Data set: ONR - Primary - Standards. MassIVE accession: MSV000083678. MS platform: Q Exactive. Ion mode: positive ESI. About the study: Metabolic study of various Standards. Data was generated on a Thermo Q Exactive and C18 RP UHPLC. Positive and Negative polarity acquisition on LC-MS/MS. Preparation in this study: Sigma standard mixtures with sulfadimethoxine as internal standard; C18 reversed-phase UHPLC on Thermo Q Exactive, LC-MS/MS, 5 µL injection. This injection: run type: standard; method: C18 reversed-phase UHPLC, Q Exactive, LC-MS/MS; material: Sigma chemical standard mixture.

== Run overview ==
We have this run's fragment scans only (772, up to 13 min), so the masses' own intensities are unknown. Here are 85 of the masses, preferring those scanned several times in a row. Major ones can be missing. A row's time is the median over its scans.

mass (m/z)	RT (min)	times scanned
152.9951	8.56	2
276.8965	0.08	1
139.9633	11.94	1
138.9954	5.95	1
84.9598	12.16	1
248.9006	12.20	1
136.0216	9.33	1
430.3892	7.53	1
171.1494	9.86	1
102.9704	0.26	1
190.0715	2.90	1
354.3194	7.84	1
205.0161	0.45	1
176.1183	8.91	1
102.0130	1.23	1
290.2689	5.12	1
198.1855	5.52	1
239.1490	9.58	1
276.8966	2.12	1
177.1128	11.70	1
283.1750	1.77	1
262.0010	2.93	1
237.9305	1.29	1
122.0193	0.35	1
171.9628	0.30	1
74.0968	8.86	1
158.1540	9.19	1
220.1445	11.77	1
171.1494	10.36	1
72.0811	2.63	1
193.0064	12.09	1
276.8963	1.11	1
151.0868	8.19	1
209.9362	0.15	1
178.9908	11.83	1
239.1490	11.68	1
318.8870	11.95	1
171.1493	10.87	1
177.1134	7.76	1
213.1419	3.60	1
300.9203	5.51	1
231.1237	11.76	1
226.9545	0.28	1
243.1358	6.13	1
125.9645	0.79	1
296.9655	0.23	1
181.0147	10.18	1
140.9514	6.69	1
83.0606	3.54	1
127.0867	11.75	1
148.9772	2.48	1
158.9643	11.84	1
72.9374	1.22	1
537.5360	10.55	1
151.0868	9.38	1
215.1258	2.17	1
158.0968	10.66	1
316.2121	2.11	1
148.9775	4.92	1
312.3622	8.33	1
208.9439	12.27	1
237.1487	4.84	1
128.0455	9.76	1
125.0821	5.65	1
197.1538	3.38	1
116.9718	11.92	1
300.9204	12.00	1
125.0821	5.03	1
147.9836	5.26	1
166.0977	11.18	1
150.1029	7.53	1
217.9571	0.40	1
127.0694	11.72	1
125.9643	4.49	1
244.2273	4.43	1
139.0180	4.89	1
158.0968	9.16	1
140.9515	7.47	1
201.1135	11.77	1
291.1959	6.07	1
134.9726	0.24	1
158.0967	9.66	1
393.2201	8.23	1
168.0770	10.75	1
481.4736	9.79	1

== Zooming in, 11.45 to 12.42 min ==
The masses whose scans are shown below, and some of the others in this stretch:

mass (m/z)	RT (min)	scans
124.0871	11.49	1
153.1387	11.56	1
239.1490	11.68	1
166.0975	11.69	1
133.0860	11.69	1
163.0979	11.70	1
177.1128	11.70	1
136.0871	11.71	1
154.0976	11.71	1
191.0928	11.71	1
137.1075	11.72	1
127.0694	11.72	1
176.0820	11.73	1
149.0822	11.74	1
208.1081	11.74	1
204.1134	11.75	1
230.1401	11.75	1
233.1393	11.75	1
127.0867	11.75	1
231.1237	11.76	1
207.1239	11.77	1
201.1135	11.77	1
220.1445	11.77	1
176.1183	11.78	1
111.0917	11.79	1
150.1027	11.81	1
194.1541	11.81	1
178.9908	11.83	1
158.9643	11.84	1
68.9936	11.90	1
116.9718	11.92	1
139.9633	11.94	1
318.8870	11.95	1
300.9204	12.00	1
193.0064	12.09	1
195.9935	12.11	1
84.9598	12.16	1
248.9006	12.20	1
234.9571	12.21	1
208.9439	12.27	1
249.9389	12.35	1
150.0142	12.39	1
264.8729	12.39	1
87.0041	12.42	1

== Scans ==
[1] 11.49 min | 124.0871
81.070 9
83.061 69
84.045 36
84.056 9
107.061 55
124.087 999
Ion formula C6H10N3+; adduct and structure open.
Peak formulas, by exact mass: 83.061: C4H7N2+ (C2H3N lost); 84.056: C3H6N3+ (C3H4 lost); 107.061: C6H7N2+ (NH3 lost); 124.087: C6H10N3+ (precursor)

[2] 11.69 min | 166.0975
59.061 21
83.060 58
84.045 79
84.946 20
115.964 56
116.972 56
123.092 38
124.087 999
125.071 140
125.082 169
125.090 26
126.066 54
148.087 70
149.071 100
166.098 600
Ion formula C8H12N3O+; adduct and structure open.
Peak formulas, by exact mass: 83.060: C4H7N2+ (C4H5NO lost); 84.045: C4H6NO+ (C4H6N2 lost); 124.087: C6H10N3+ (C2H2O lost); 125.071: C6H9N2O+ (C2H3N lost); 126.066: C5H8N3O+ (C3H4 lost); 148.087: C8H10N3+ (H2O lost); 149.071: C8H9N2O+ (NH3 lost); 166.098: C8H12N3O+ (precursor)

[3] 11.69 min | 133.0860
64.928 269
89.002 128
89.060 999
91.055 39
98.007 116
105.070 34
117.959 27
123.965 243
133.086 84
Ion formula C6H13O3+; adduct and structure open. May be an in-source fragment.
Peak formulas, by exact mass: 89.060: C4H9O2+ (C2H4O lost); 133.086: C6H13O3+ (precursor)

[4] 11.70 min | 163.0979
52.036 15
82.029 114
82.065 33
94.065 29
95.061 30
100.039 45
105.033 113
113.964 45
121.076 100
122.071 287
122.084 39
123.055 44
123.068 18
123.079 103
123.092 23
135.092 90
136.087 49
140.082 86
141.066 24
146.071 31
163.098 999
Ion formula C8H11N4+; adduct and structure open.
Peak formulas, by exact mass: 82.065: C5H8N+ (C3H3N3 lost); 94.065: C6H8N+ (C2H3N3 lost); 95.061: C5H7N2+ (C3H4N2 lost); 121.076: C7H9N2+ (CH2N2 lost); 122.071: C6H8N3+ (C2H3N lost); 122.084: C7H10N2+•; 123.068: C5H7N4+ (C3H4 lost); 123.079: C6H9N3+•; 123.092: C7H11N2+ (CN2 lost); 136.087: C7H10N3+ (HCN lost); 146.071: C8H8N3+ (NH3 lost); 163.098: C8H11N4+ (precursor)

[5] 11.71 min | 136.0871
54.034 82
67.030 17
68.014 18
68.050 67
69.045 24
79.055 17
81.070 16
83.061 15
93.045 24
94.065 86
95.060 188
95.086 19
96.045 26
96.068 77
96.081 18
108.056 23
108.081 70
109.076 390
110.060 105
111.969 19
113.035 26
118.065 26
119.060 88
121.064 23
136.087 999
Ion formula C7H10N3+; adduct and structure open.
Peak formulas, by exact mass: 54.034: C3H4N+ (C4H6N2 lost); 67.030: C3H3N2+ (C4H7N lost); 68.050: C4H6N+ (C3H4N2 lost); 69.045: C3H5N2+ (C4H5N lost); 79.055: C6H7+ (CH3N3 lost); 81.070: C6H9+ (CHN3 lost); 93.045: C5H5N2+ (C2H5N lost); 94.065: C6H8N+ (CH2N2 lost); 95.060: C5H7N2+ (C2H3N lost); 96.081: C6H10N+ (CN2 lost); 108.056: C5H6N3+ (C2H4 lost); 109.076: C6H9N2+ (HCN lost); 119.060: C7H7N2+ (NH3 lost); 136.087: C7H10N3+ (precursor)

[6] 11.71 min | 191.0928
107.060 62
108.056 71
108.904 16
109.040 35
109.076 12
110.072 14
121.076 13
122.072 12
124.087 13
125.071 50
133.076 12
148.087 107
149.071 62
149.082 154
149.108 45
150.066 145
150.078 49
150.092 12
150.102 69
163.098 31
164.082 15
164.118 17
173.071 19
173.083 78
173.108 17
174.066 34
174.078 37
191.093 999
Ion formula C9H11N4O+; adduct and structure open.
Peak formulas, by exact mass: 107.060: C6H7N2+ (C3H4N2O lost); 108.056: C5H6N3+ (C4H5NO lost); 109.040: C5H5N2O+ (C4H6N2 lost); 109.076: C6H9N2+ (C3H2N2O lost); 110.072: C5H8N3+ (C4H3NO lost); 121.076: C7H9N2+ (C2H2N2O lost); 122.072: C6H8N3+ (C3H3NO lost); 124.087: C6H10N3+ (C3HNO lost); 125.071: C6H9N2O+ (C3H2N2 lost); 133.076: C8H9N2+ (CH2N2O lost); 148.087: C8H10N3+ (HNCO lost); 149.071: C8H9N2O+ (CH2N2 lost); 149.082: C7H9N4+ (C2H2O lost); 150.066: C7H8N3O+ (C2H3N lost); 163.098: C8H11N4+ (CO lost); 164.082: C8H10N3O+ (HCN lost); 173.083: C9H9N4+ (H2O lost); 174.066: C9H8N3O+ (NH3 lost); 191.093: C9H11N4O+ (precursor)

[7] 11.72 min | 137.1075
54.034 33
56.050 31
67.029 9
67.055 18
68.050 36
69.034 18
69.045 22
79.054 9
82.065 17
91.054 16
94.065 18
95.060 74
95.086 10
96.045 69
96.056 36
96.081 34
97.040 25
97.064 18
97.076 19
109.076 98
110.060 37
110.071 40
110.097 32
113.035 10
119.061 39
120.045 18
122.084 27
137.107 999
Ion formula C8H13N2+; adduct and structure open.
Peak formulas, by exact mass: 54.034: C3H4N+ (C5H9N lost); 56.050: C3H6N+ (C5H7N lost); 67.029: C3H3N2+ (C5H10 lost); 67.055: C5H7+ (C3H6N2 lost); 68.050: C4H6N+ (C4H7N lost); 69.045: C3H5N2+ (C5H8 lost); 79.054: C6H7+ (C2H6N2 lost); 82.065: C5H8N+ (C3H5N lost); 91.054: C7H7+ (CH6N2 lost); 94.065: C6H8N+ (C2H5N lost); 95.060: C5H7N2+ (C3H6 lost); 95.086: C7H11+ (CH2N2 lost); 96.081: C6H10N+ (C2H3N lost); 97.076: C5H9N2+ (C3H4 lost); 109.076: C6H9N2+ (C2H4 lost); 110.097: C7H12N+ (HCN lost); 122.084: C7H10N2+•; 137.107: C8H13N2+ (precursor)

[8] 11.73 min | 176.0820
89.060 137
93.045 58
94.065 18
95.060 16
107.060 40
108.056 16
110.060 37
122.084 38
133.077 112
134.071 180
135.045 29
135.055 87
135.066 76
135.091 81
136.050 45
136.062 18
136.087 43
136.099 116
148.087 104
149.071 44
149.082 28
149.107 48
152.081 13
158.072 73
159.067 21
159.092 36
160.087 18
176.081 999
Ion formula C9H10N3O+; adduct and structure open.
Peak formulas, by exact mass: 93.045: C5H5N2+ (C4H5NO lost); 94.065: C6H8N+ (C3H2N2O lost); 95.060: C5H7N2+ (C4H3NO lost); 107.060: C6H7N2+ (C3H3NO lost); 108.056: C5H6N3+ (C4H4O lost); 110.060: C6H8NO+ (C3H2N2 lost); 122.084: C7H10N2+•; 133.077: C8H9N2+ (HNCO lost); 134.071: C7H8N3+ (C2H2O lost); 135.055: C7H7N2O+ (C2H3N lost); 136.050: C6H6N3O+ (C3H4 lost); 136.062: C7H8N2O+•; 148.087: C8H10N3+ (CO lost); 149.071: C8H9N2O+ (HCN lost); 158.072: C9H8N3+ (H2O lost); 176.081: C9H10N3O+ (precursor)

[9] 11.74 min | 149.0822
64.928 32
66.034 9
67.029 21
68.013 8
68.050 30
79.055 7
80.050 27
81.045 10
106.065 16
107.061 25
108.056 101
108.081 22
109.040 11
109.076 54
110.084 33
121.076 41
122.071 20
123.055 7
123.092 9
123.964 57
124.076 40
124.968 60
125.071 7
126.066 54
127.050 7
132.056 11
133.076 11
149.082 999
Ion formula C7H9N4+; adduct and structure open.

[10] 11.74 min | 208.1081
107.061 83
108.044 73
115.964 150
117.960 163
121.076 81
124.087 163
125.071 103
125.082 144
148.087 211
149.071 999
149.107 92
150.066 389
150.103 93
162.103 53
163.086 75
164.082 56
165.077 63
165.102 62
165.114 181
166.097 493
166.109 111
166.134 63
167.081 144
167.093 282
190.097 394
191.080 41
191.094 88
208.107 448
Likely formula C10H13N3O2 ([M+H]+, ion C10H14N3O2+).
Peak formulas, by exact mass: 107.061: C6H7N2+; 108.044: C6H6NO+; 121.076: C7H9N2+ (C3H5NO2 lost); 124.087: C6H10N3+ (C4H4O2 lost); 125.071: C6H9N2O+ (C4H5NO lost); 148.087: C8H10N3+ (C2H4O2 lost); 149.071: C8H9N2O+ (C2H5NO lost); 149.107: C9H13N2+ (CHNO2 lost); 150.066: C7H8N3O+ (C3H6O lost); 150.103: C8H12N3+ (C2H2O2 lost); 162.103: C9H12N3+ (CH2O2 lost); 163.086: C9H11N2O+ (CH3NO lost); 164.082: C8H10N3O+ (C2H4O lost); 165.102: C9H13N2O+ (HNCO lost); 166.097: C8H12N3O+ (C2H2O lost); 166.109: C9H14N2O+•; 167.081: C8H11N2O2+ (C2H3N lost); 190.097: C10H12N3O+ (H2O lost); 208.107: C10H14N3O2+ (precursor)

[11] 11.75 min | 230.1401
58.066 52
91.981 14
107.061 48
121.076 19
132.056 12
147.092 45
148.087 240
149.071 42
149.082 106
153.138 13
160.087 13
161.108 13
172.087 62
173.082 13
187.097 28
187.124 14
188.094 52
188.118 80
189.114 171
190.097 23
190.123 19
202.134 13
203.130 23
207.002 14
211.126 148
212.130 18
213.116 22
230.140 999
Ion formula C12H16N5+; adduct and structure open. Class: Diazines.
Peak formulas, by exact mass: 58.066: C3H8N+; 107.061: C6H7N2+; 121.076: C7H9N2+; 132.056: C7H6N3+ (C5H10N2 lost); 147.092: C9H11N2+ (C3H5N3 lost); 148.087: C8H10N3+ (C4H6N2 lost); 149.082: C7H9N4+ (C5H7N lost); 160.087: C9H10N3+ (C3H6N2 lost); 161.108: C10H13N2+ (C2H3N3 lost); 172.087: C10H10N3+ (C2H6N2 lost); 173.082: C9H9N4+ (C3H7N lost); 187.097: C10H11N4+ (C2H5N lost); 188.094: C9H10N5+ (C3H6 lost); 188.118: C11H14N3+ (CH2N2 lost); 189.114: C10H13N4+ (C2H3N lost); 203.130: C11H15N4+ (HCN lost); 230.140: C12H16N5+ (precursor)

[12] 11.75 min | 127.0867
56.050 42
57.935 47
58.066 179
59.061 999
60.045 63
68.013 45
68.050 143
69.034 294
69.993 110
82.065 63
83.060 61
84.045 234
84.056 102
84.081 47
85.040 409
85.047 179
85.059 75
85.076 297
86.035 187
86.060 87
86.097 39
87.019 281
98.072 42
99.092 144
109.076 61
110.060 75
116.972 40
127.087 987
Likely formula C6H10N2O ([M+H]+, ion C6H11N2O+).
Chance of each structure for C6H10N2O [M+H]+: 2,4-dimethyl-4,5-dihydro-1H-pyrimidin-6-one, CC1=NC(C)CC(=O)N1, p=0.31; not listed, p=0.69
Peak formulas, by exact mass: 56.050: C3H6N+ (C3H5NO lost); 58.066: C3H8N+ (C3H3NO lost); 59.061: C2H7N2+ (C4H4O lost); 60.045: C2H6NO+ (C4H5N lost); 68.013: C3H2NO+ (C3H9N lost); 68.050: C4H6N+ (C2H5NO lost); 69.034: C4H5O+ (C2H6N2 lost); 82.065: C5H8N+ (CH3NO lost); 83.060: C4H7N2+ (C2H4O lost); 84.045: C4H6NO+ (C2H5N lost); 84.081: C5H10N+ (HNCO lost); 85.040: C3H5N2O+ (C3H6 lost); 85.076: C4H9N2+ (C2H2O lost); 86.060: C4H8NO+ (C2H3N lost); 99.092: C5H11N2+ (CO lost); 109.076: C6H9N2+ (H2O lost); 110.060: C6H8NO+ (NH3 lost); 127.087: C6H11N2O+ (precursor)

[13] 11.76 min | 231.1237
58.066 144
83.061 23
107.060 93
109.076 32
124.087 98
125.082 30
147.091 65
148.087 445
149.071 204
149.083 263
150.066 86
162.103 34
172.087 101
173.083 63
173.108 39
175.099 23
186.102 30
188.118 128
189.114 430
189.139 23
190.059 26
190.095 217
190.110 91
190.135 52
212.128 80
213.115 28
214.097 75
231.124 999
Ion formula C12H15N4O+; adduct and structure open.
Peak formulas, by exact mass: 58.066: C3H8N+; 83.061: C4H7N2+; 107.060: C6H7N2+; 109.076: C6H9N2+; 124.087: C6H10N3+; 125.082: C5H9N4+; 147.091: C9H11N2+ (C3H4N2O lost); 148.087: C8H10N3+ (C4H5NO lost); 149.071: C8H9N2O+ (C4H6N2 lost); 149.083: C7H9N4+ (C5H6O lost); 150.066: C7H8N3O+ (C5H7N lost); 162.103: C9H12N3+ (C3H3NO lost); 172.087: C10H10N3+ (C2H5NO lost); 173.083: C9H9N4+ (C3H6O lost); 173.108: C11H13N2+ (CH2N2O lost); 175.099: C9H11N4+ (C3H4O lost); 186.102: C11H12N3+ (CH3NO lost); 188.118: C11H14N3+ (HNCO lost); 189.114: C10H13N4+ (C2H2O lost); 190.110: C11H14N2O+•; 213.115: C12H13N4+ (H2O lost); 214.097: C12H12N3O+ (NH3 lost); 231.124: C12H15N4O+ (precursor)

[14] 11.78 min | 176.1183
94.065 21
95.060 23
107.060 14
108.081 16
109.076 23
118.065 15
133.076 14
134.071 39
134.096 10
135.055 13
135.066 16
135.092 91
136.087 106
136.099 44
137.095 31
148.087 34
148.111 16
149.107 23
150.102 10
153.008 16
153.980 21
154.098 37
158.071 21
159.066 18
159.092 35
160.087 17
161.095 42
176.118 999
Ion formula C10H14N3+; adduct and structure open.
Peak formulas, by exact mass: 94.065: C6H8N+ (C4H6N2 lost); 95.060: C5H7N2+ (C5H7N lost); 107.060: C6H7N2+ (C4H7N lost); 108.081: C7H10N+ (C3H4N2 lost); 109.076: C6H9N2+ (C4H5N lost); 118.065: C8H8N+ (C2H6N2 lost); 133.076: C8H9N2+ (C2H5N lost); 134.071: C7H8N3+ (C3H6 lost); 134.096: C9H12N+ (CH2N2 lost); 135.092: C8H11N2+ (C2H3N lost); 136.087: C7H10N3+ (C3H4 lost); 136.099: C8H12N2+•; 137.095: C7H11N3+•; 148.087: C8H10N3+ (C2H4 lost); 149.107: C9H13N2+ (HCN lost); 150.102: C8H12N3+ (C2H2 lost); 159.092: C10H11N2+ (NH3 lost); 160.087: C9H10N3+ (CH4 lost); 161.095: C9H11N3+•; 176.118: C10H14N3+ (precursor)

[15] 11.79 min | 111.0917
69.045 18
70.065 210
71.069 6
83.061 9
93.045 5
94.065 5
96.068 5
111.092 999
Ion formula C6H11N2+; adduct and structure open.
Peak formulas, by exact mass: 69.045: C3H5N2+ (C3H6 lost); 70.065: C4H8N+ (C2H3N lost); 83.061: C4H7N2+ (C2H4 lost); 111.092: C6H11N2+ (precursor)

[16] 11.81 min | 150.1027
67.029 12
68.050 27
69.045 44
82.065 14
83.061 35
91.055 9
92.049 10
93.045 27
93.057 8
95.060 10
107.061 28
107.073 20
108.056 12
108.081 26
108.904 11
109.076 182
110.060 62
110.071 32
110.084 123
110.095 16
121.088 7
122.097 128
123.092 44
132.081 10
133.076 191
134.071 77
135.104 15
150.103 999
Ion formula C8H12N3+; adduct and structure open.
Peak formulas, by exact mass: 67.029: C3H3N2+ (C5H9N lost); 68.050: C4H6N+ (C4H6N2 lost); 69.045: C3H5N2+ (C5H7N lost); 82.065: C5H8N+ (C3H4N2 lost); 83.061: C4H7N2+ (C4H5N lost); 91.055: C7H7+ (CH5N3 lost); 92.049: C6H6N+ (C2H6N2 lost); 93.045: C5H5N2+ (C3H7N lost); 95.060: C5H7N2+ (C3H5N lost); 107.061: C6H7N2+ (C2H5N lost); 107.073: C7H9N+•; 108.056: C5H6N3+ (C3H6 lost); 108.081: C7H10N+ (CH2N2 lost); 109.076: C6H9N2+ (C2H3N lost); 110.071: C5H8N3+ (C3H4 lost); 123.092: C7H11N2+ (HCN lost); 133.076: C8H9N2+ (NH3 lost); 134.071: C7H8N3+ (CH4 lost); 150.103: C8H12N3+ (precursor)

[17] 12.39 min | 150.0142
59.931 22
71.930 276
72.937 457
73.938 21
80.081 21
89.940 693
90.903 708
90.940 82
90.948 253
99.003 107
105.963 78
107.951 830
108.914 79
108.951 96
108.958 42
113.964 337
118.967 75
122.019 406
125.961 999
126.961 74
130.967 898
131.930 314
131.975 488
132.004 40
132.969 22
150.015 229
Reads as inorganic or metal-containing ion.

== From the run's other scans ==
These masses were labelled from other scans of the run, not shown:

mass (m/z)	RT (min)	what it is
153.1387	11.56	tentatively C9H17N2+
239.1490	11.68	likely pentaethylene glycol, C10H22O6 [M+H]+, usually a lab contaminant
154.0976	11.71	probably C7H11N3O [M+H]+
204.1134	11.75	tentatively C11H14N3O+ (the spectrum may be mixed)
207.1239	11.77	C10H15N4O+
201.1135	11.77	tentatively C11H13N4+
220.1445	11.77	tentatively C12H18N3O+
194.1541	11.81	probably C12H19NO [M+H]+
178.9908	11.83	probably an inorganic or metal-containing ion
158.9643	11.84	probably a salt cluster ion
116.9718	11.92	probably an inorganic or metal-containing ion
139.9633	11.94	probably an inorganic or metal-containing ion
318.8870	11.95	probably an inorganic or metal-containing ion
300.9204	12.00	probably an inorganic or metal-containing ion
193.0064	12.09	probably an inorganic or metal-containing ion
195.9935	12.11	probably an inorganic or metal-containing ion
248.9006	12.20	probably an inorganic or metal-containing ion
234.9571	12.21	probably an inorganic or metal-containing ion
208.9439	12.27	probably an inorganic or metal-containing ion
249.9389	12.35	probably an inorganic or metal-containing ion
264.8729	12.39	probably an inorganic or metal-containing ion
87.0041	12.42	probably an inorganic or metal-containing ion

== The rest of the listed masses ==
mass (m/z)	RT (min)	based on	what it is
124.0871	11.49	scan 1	C6H10N3+
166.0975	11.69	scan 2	C8H12N3O+
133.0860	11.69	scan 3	C6H13O3+
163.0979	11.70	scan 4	C8H11N4+
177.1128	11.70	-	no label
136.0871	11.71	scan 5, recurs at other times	C7H10N3+ (perhaps background, or a peak's tail)
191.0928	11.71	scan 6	C9H11N4O+
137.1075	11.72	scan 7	C8H13N2+
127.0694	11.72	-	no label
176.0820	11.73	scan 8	C9H10N3O+
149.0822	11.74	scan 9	probably C7H9N4+
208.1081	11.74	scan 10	probably C10H13N3O2 [M+H]+
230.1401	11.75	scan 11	C12H16N5+
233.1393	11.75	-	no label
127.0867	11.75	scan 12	probably C6H10N2O [M+H]+
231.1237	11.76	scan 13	C12H15N4O+
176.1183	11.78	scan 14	C10H14N3+
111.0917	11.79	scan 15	C6H11N2+
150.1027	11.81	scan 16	C8H12N3+
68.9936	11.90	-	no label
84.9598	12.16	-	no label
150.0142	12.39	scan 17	probably an inorganic or metal-containing ion